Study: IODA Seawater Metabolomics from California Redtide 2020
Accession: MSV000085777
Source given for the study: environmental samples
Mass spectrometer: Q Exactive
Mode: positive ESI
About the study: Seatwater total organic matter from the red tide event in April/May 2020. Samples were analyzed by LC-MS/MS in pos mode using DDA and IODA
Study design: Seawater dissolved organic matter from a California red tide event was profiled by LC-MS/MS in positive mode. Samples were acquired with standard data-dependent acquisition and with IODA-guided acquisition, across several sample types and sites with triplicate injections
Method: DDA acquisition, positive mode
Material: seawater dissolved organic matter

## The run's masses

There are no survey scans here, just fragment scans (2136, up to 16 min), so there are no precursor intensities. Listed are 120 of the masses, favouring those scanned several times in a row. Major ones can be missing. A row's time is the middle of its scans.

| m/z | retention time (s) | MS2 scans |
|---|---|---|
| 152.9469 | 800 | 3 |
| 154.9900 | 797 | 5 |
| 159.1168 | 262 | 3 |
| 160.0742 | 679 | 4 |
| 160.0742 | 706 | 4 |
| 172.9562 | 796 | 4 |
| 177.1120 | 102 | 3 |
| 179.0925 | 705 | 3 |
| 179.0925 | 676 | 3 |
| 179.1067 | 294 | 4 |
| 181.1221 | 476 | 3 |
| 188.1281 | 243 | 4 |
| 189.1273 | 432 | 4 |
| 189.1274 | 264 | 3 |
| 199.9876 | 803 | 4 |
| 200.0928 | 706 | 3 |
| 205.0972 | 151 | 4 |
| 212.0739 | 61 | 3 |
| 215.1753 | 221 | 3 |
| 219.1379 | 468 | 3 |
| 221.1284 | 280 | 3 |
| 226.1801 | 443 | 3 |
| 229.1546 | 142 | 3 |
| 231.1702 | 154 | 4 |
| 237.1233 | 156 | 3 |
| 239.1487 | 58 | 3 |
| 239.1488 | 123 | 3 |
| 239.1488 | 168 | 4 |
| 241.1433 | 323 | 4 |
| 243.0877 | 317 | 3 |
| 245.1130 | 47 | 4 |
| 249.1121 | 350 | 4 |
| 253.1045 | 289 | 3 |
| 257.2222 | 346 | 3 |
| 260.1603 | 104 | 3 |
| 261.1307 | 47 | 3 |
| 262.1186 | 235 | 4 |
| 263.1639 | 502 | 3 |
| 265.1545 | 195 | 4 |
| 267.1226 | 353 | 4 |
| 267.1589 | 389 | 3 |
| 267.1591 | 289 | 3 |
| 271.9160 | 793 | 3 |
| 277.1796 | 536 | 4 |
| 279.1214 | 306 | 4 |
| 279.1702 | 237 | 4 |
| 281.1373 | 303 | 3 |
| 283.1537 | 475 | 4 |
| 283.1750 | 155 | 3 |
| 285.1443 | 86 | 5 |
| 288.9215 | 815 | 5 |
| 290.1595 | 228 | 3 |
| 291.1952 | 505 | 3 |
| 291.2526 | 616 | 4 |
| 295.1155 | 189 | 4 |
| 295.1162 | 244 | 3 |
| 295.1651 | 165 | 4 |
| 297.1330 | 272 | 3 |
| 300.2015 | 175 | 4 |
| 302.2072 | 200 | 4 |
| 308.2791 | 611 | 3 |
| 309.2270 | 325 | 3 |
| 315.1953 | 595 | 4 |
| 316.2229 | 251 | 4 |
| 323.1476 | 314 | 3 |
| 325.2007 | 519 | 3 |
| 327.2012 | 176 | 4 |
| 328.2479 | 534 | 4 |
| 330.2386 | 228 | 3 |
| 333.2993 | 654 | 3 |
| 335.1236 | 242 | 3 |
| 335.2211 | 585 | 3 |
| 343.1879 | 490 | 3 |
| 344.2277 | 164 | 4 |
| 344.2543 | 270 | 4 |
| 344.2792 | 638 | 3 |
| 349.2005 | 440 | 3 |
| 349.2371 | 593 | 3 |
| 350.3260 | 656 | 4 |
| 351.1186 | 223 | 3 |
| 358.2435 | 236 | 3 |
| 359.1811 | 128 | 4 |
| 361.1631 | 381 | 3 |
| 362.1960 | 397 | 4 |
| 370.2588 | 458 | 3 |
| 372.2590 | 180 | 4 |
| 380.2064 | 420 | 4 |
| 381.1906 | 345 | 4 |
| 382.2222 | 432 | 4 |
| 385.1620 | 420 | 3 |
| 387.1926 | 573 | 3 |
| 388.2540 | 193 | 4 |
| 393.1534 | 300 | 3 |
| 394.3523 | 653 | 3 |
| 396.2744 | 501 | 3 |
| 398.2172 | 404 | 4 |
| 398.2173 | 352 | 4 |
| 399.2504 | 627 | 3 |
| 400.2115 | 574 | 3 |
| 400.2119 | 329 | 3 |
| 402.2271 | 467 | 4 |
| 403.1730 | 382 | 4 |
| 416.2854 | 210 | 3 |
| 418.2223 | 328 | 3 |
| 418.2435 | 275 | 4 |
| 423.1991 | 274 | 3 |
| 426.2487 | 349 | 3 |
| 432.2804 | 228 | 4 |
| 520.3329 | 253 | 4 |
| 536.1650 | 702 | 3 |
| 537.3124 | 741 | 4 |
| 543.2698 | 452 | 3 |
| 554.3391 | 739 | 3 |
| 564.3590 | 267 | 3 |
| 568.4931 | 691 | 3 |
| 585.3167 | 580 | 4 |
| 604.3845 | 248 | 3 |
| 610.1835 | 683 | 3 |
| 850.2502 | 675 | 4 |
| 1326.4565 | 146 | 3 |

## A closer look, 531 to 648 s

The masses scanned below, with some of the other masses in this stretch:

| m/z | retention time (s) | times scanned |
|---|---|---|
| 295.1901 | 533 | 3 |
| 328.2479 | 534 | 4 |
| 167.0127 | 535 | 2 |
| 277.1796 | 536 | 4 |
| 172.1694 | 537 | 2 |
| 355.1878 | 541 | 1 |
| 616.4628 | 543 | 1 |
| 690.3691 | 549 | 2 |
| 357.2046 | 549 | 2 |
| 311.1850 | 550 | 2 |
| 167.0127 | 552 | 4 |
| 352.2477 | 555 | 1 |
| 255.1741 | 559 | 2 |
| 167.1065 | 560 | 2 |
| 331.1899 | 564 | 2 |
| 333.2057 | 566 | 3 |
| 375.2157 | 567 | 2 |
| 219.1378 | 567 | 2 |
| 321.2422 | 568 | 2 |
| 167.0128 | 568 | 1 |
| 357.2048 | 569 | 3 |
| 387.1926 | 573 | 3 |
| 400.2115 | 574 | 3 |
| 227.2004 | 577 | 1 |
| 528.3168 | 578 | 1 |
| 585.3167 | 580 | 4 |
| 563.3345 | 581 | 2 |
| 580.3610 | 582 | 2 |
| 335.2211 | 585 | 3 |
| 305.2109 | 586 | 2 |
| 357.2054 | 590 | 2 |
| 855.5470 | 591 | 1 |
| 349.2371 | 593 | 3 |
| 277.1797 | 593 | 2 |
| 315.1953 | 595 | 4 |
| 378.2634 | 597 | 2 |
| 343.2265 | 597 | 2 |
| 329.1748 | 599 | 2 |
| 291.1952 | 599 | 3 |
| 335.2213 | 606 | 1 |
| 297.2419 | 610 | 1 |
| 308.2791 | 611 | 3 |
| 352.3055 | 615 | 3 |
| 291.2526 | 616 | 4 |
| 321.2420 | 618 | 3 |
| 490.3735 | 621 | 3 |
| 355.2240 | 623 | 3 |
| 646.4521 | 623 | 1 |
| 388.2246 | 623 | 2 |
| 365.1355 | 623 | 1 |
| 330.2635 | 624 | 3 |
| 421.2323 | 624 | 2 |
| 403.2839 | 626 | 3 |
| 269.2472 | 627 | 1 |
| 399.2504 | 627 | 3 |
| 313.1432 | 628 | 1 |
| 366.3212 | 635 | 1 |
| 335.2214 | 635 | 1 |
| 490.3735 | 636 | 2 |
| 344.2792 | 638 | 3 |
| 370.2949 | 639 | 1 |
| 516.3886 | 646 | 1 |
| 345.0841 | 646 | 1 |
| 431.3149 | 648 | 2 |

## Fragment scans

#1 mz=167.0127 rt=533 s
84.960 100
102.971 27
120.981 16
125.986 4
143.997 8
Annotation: Likely inorganic or metal-containing ion. Confidence 0.80.

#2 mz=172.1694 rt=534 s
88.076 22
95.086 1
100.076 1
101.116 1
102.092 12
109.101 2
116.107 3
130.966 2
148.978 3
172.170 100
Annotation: C10H22NO+; most likely C10H21NO as [M+H]+. No structure assigned. Confidence 0.98.
Structure candidates for C10H21NO [M+H]+, most likely first:
  0.12 Decanamide, CCCCCCCCCC(N)=O
  0.07 N,N-Dimethyloctanamide, CCCCCCCC(=O)N(C)C
  0.81 other
Fragment ions:
  88.076 C4H10NO+ loss of C6H12
  95.086 C7H11+
  100.076 C5H10NO+ loss of C5H12
  102.092 C5H12NO+ loss of C5H10
  109.101 C8H13+
  116.107 C6H14NO+ loss of C4H8
  172.170 C10H22NO+ precursor

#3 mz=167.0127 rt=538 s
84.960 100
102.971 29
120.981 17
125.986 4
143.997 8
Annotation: Likely inorganic or metal-containing ion. Confidence 0.80.

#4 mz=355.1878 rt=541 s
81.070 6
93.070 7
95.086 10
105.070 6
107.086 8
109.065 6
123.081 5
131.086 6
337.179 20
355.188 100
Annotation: C20H28NaO4+; most likely C20H28O4 as [M+Na]+. No structure assigned. Confidence 0.98.
Fragment ions:
  81.070 C6H9+
  93.070 C7H9+
  95.086 C7H11+
  105.070 C8H9+
  107.086 C8H11+
  109.065 C7H9O+
  131.086 C10H11+
  337.179 C20H26NaO3+ loss of H2O
  355.188 C20H28NaO4+ precursor

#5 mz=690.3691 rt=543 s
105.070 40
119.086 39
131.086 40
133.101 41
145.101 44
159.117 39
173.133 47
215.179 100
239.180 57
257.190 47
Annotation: Ion formula probably C33H56NO14+.
Fragment ions:
  105.070 C8H9+
  119.086 C9H11+
  131.086 C10H11+
  159.117 C12H15+
  173.133 C13H17+
  215.179 C16H23+
  239.180 C18H23+
  257.190 C18H25O+

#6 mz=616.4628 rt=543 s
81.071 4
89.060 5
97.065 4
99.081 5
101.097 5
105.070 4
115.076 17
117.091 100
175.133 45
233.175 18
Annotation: [M+NH4]+ of C30H62O11: PPG (10), CC(O)COC(C)COC(C)COC(C)COC(C)COC(C)COC(C)COC(C)COC(C)COC(C)CO, or an isomer much like it. Confidence 0.93. Class: Organooxygen compounds.
Structure candidates for C30H62O11 [M+NH4]+, most likely first:
  0.47 PPG (10), CC(O)COC(C)COC(C)COC(C)COC(C)COC(C)COC(C)COC(C)COC(C)COC(C)CO
  0.10 CC(O)COC(C)COC(C)COC(C)COC(C)COCC(C)OCC(C)OCC(C)OCC(C)OCC(C)O
  0.43 other
Fragment ions:
  89.060 C4H9O2+
  97.065 C6H9O+
  99.081 C6H11O+
  101.097 C6H13O+
  115.076 C6H11O2+
  117.091 C6H13O2+
  175.133 C9H19O3+
  233.175 C12H25O4+

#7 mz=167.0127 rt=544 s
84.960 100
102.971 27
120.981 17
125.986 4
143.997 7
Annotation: Likely inorganic or metal-containing ion. Confidence 0.80.

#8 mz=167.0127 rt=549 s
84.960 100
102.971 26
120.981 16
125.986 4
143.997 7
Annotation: Likely inorganic or metal-containing ion. Confidence 0.80.

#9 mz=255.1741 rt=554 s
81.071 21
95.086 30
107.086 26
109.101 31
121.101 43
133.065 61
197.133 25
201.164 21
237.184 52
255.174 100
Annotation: Ion formula probably C18H23O+. Confidence 0.89.
Fragment ions:
  81.071 C6H9+ loss of C12H14O
  95.086 C7H11+ loss of C11H12O
  107.086 C8H11+ loss of C10H12O
  109.101 C8H13+ loss of C10H10O
  133.065 C9H9O+ loss of C9H14
  197.133 C15H17+ loss of C3H6O
  201.164 C15H21+ loss of C3H2O
  255.174 C18H23O+ precursor

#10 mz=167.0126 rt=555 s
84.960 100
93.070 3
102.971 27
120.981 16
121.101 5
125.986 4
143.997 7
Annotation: Likely inorganic or metal-containing ion. Confidence 0.80.

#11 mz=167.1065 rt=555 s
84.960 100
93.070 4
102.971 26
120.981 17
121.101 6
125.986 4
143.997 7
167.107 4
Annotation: Ion formula probably C10H15O2+. Much of the strong signal is not assigned to this ion.

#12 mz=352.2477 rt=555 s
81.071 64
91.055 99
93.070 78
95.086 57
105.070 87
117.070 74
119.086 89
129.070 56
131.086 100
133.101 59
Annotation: C20H34NO4+; most likely C20H30O4 as [M+NH4]+. No structure assigned. Confidence 0.96.
Fragment ions:
  81.071 C6H9+
  91.055 C7H7+
  93.070 C7H9+
  95.086 C7H11+
  105.070 C8H9+
  117.070 C9H9+
  119.086 C9H11+
  129.070 C10H9+
  131.086 C10H11+

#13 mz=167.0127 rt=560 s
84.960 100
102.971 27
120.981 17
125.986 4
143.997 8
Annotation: Likely inorganic or metal-containing ion. Confidence 0.80.

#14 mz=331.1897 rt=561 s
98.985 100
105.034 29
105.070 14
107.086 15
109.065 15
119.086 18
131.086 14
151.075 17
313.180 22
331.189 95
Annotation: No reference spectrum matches. No formula scored well. Losses from the precursor: H2O to 313.180. Fragments with one fitting formula: 131.086 C10H11+, 119.086 C9H11+, 109.065 C7H9O+, 107.086 C8H11+, 105.070 C8H9+.

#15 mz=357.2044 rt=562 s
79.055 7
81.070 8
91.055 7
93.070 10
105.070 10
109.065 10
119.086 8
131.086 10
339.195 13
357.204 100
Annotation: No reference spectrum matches. No formula scored well. Losses from the precursor: H2O to 339.195. Fragments with one fitting formula: 131.086 C10H11+, 119.086 C9H11+, 109.065 C7H9O+, 105.070 C8H9+, 93.070 C7H9+, 91.055 C7H7+, 81.070 C6H9+. Possible markers: 91.055 (benzyl or tropylium).

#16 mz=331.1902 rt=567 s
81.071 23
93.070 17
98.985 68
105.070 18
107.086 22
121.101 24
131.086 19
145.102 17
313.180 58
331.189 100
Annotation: The ion is C20H27O4+. Confidence 0.99.
Fragment ions:
  81.071 C6H9+
  93.070 C7H9+
  105.070 C8H9+
  107.086 C8H11+
  131.086 C10H11+
  313.180 C20H25O3+ loss of H2O
  331.189 C20H27O4+ precursor

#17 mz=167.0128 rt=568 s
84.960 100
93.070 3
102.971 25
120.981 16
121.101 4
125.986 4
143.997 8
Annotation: Likely inorganic or metal-containing ion. Confidence 0.80.

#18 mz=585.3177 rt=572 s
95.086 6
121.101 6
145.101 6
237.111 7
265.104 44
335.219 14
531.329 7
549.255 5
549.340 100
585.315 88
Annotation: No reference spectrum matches. No formula scored well. Fragments with one fitting formula: 95.086 C7H11+.

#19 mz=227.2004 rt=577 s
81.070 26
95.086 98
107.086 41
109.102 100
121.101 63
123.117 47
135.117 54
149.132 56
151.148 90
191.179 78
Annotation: The ion is C14H27O2+. Confidence 1.00.
Fragment ions:
  81.070 C6H9+ loss of C8H18O2
  95.086 C7H11+ loss of C7H16O2
  107.086 C8H11+
  109.102 C8H13+ loss of C6H14O2
  123.117 C9H15+ loss of C5H12O2
  149.132 C11H17+
  151.148 C11H19+ loss of C3H8O2
  191.179 C14H23+ loss of 2 H2O

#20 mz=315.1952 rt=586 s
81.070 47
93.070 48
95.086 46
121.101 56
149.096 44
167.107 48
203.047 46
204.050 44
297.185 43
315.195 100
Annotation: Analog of 9-hydroxy-1,4a-dimethyl-7-propan-2-yl-2,3,4,9,10,10a-hexahydrophenanthrene-1-carboxylic acid (CC(C)c1ccc2c(c1)C(O)CC1C(C)(C(=O)O)CCCC21C); mass difference -2.0157, -H2. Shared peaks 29, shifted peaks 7. That gives C20H26O3 ([M+H]+). The formula is firmer than the structure.
Fragment ions:
  81.070 C6H9+
  93.070 C7H9+
  95.086 C7H11+
  149.096 C10H13O+ loss of C10H14O2
  315.195 C20H27O3+ precursor

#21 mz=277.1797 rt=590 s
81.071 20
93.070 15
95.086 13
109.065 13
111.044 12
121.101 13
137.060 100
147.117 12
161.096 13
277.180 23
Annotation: The ion is C17H25O3+. A better scan would help confirm this. Confidence 0.98.
Fragment ions:
  81.071 C6H9+ loss of C11H16O3
  93.070 C7H9+ loss of C10H16O3
  95.086 C7H11+ loss of C10H14O3
  109.065 C7H9O+ loss of C10H16O2
  111.044 C6H7O2+ loss of C11H18O
  137.060 C8H9O2+ loss of C9H16O
  147.117 C11H15+ loss of C6H10O3
  161.096 C11H13O+ loss of C6H12O2
  277.180 C17H25O3+ precursor

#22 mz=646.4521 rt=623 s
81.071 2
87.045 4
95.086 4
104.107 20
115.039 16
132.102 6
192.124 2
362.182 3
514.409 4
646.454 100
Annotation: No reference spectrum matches. Formula candidates: C34H64NO10+ 0.54. Under C34H64NO10+: assigned ions: 514.409 C29H56NO6+, 362.182 C16H28NO8+, 192.124 C8H18NO4+, 115.039 C5H7O3+, 95.086 C7H11+, 87.045 C4H7O2+, 81.071 C6H9+.

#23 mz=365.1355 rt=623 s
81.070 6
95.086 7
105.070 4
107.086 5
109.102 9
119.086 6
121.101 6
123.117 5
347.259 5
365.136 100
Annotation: C20H22NaO5+; most likely C20H22O5 as [M+Na]+. No structure assigned. Confidence 0.85.
Fragment ions:
  81.070 C6H9+
  95.086 C7H11+
  105.070 C8H9+
  107.086 C8H11+
  109.102 C8H13+
  119.086 C9H11+
  123.117 C9H15+
  365.136 C20H22NaO5+ precursor

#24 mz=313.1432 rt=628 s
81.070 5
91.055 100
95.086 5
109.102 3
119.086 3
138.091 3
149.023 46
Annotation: [M+H]+ of C19H20O4; probably Benzyl butyl phthalate, CCCCOC(=O)c1ccccc1C(=O)OCc1ccccc1 or a near isomer. Confidence 0.90. Class: Benzene and substituted derivatives.
Fragment ions:
  81.070 C6H9+
  91.055 C7H7+
  95.086 C7H11+
  149.023 C8H5O3+ loss of C11H16O

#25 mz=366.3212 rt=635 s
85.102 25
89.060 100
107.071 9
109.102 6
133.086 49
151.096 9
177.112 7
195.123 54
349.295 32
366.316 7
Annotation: [M+NH4]+ of C19H40O5; a weak lead is 2-[2-[2-(2-undecoxyethoxy)ethoxy]ethoxy]ethanol, CCCCCCCCCCCOCCOCCOCCOCCO or something close to it. Confidence 0.51. Class: Organooxygen compounds.
Structure candidates for C19H40O5 [M+NH4]+, most likely first:
  0.27 2-[2-[2-(2-undecoxyethoxy)ethoxy]ethoxy]ethanol, CCCCCCCCCCCOCCOCCOCCOCCO
  0.73 other
Fragment ions:
  85.102 C6H13+
  107.071 C4H11O3+
  109.102 C8H13+
  151.096 C6H15O4+
  195.123 C8H19O5+ loss of C11H25N
  349.295 C19H41O5+ loss of NH3

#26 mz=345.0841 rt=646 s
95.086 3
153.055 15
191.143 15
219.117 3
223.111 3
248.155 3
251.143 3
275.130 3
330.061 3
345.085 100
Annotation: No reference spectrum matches. No formula scored well. Fragments with one fitting formula: 153.055 C8H9O3+, 95.086 C7H11+.

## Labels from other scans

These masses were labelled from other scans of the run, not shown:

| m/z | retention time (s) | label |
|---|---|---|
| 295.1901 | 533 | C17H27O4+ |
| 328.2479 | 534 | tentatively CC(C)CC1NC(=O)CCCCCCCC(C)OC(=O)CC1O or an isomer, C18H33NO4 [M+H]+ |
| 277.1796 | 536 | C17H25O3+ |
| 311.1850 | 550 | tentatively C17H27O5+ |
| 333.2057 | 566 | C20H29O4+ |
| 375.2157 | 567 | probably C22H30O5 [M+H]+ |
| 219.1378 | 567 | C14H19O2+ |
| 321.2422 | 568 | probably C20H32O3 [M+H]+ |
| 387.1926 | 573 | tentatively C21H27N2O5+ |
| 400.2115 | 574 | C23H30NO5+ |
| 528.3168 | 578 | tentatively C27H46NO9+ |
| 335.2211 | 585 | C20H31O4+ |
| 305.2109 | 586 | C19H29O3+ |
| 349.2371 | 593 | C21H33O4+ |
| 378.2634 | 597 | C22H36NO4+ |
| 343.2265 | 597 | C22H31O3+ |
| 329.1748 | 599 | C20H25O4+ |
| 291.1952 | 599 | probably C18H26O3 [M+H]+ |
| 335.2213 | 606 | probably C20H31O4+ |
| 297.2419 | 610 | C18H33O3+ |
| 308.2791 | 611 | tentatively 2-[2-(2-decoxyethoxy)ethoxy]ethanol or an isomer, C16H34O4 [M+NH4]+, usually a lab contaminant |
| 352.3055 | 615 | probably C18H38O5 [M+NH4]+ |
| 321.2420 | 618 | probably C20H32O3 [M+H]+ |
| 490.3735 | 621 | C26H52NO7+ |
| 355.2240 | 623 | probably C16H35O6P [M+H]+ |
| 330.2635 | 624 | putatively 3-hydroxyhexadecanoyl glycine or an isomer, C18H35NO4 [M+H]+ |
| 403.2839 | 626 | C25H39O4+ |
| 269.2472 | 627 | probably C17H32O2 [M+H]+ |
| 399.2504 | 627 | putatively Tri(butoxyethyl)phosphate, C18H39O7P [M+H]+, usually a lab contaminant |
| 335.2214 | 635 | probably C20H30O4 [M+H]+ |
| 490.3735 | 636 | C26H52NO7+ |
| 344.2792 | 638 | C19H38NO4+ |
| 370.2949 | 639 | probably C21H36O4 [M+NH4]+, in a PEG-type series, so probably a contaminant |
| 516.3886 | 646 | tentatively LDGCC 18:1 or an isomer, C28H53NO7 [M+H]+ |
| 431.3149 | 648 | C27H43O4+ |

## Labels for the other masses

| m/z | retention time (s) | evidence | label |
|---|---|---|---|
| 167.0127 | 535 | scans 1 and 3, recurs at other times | probably an inorganic or metal-containing ion (perhaps background, or a peak's tail) |
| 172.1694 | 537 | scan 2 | probably C10H21NO [M+H]+ |
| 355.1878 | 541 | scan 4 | probably C20H28O4 [M+Na]+ |
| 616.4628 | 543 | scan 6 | PPG (10) or an isomer, C30H62O11 [M+NH4]+, usually a lab contaminant |
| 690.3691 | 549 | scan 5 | tentatively C33H56NO14+ |
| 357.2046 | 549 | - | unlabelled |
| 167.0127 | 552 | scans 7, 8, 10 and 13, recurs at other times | probably an inorganic or metal-containing ion (perhaps background, or a peak's tail) |
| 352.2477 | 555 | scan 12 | probably C20H30O4 [M+NH4]+ |
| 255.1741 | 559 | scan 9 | tentatively C18H23O+ |
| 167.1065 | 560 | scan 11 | tentatively C10H15O2+ (the spectrum may be mixed) |
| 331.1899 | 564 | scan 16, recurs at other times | C20H27O4+ (perhaps background, or a peak's tail) |
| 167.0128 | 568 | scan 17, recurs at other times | probably an inorganic or metal-containing ion (perhaps background, or a peak's tail) |
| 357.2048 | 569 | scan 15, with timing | probably [M+H-H2O]+ of the molecule that gives 375.2157 (C22H30O5) |
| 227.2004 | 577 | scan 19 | C14H27O2+ |
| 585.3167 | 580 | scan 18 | unlabelled |
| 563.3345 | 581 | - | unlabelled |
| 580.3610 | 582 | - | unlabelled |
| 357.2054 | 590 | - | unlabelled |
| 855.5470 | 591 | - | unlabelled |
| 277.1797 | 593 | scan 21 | probably C17H25O3+ |
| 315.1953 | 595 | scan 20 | probably C20H26O3 [M+H]+ |
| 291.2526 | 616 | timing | probably [M+H]+ of the molecule that gives 308.2791 (tentatively 2-[2-(2-decoxyethoxy)ethoxy]ethanol or an isomer), usually a lab contaminant |
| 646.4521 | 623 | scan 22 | unlabelled |
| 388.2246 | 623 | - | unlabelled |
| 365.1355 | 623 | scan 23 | probably C20H22O5 [M+Na]+ |
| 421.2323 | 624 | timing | probably [M+Na]+ of the molecule that gives 399.2504 (putatively Tri(butoxyethyl)phosphate), usually a lab contaminant |
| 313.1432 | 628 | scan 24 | likely Benzyl butyl phthalate or an isomer, C19H20O4 [M+H]+, usually a lab contaminant |
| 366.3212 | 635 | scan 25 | tentatively 2-[2-[2-(2-undecoxyethoxy)ethoxy]ethoxy]ethanol or an isomer, C19H40O5 [M+NH4]+, usually a lab contaminant |
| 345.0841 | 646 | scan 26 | unlabelled |

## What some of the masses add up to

- At 567 s, 2 masses probably come from one molecule, C22H30O5: 375.2157 [M+H]+ and 357.2048 [M+H-H2O]+.
- At 611 s, 2 masses probably come from one molecule, tentatively 2-[2-(2-decoxyethoxy)ethoxy]ethanol or an isomer (C16H34O4), usually a lab contaminant: 308.2791 [M+NH4]+ and 291.2526 [M+H]+.
- At 627 s, 2 masses probably come from one molecule, putatively Tri(butoxyethyl)phosphate (C18H39O7P), usually a lab contaminant: 399.2504 [M+H]+ and 421.2323 [M+Na]+.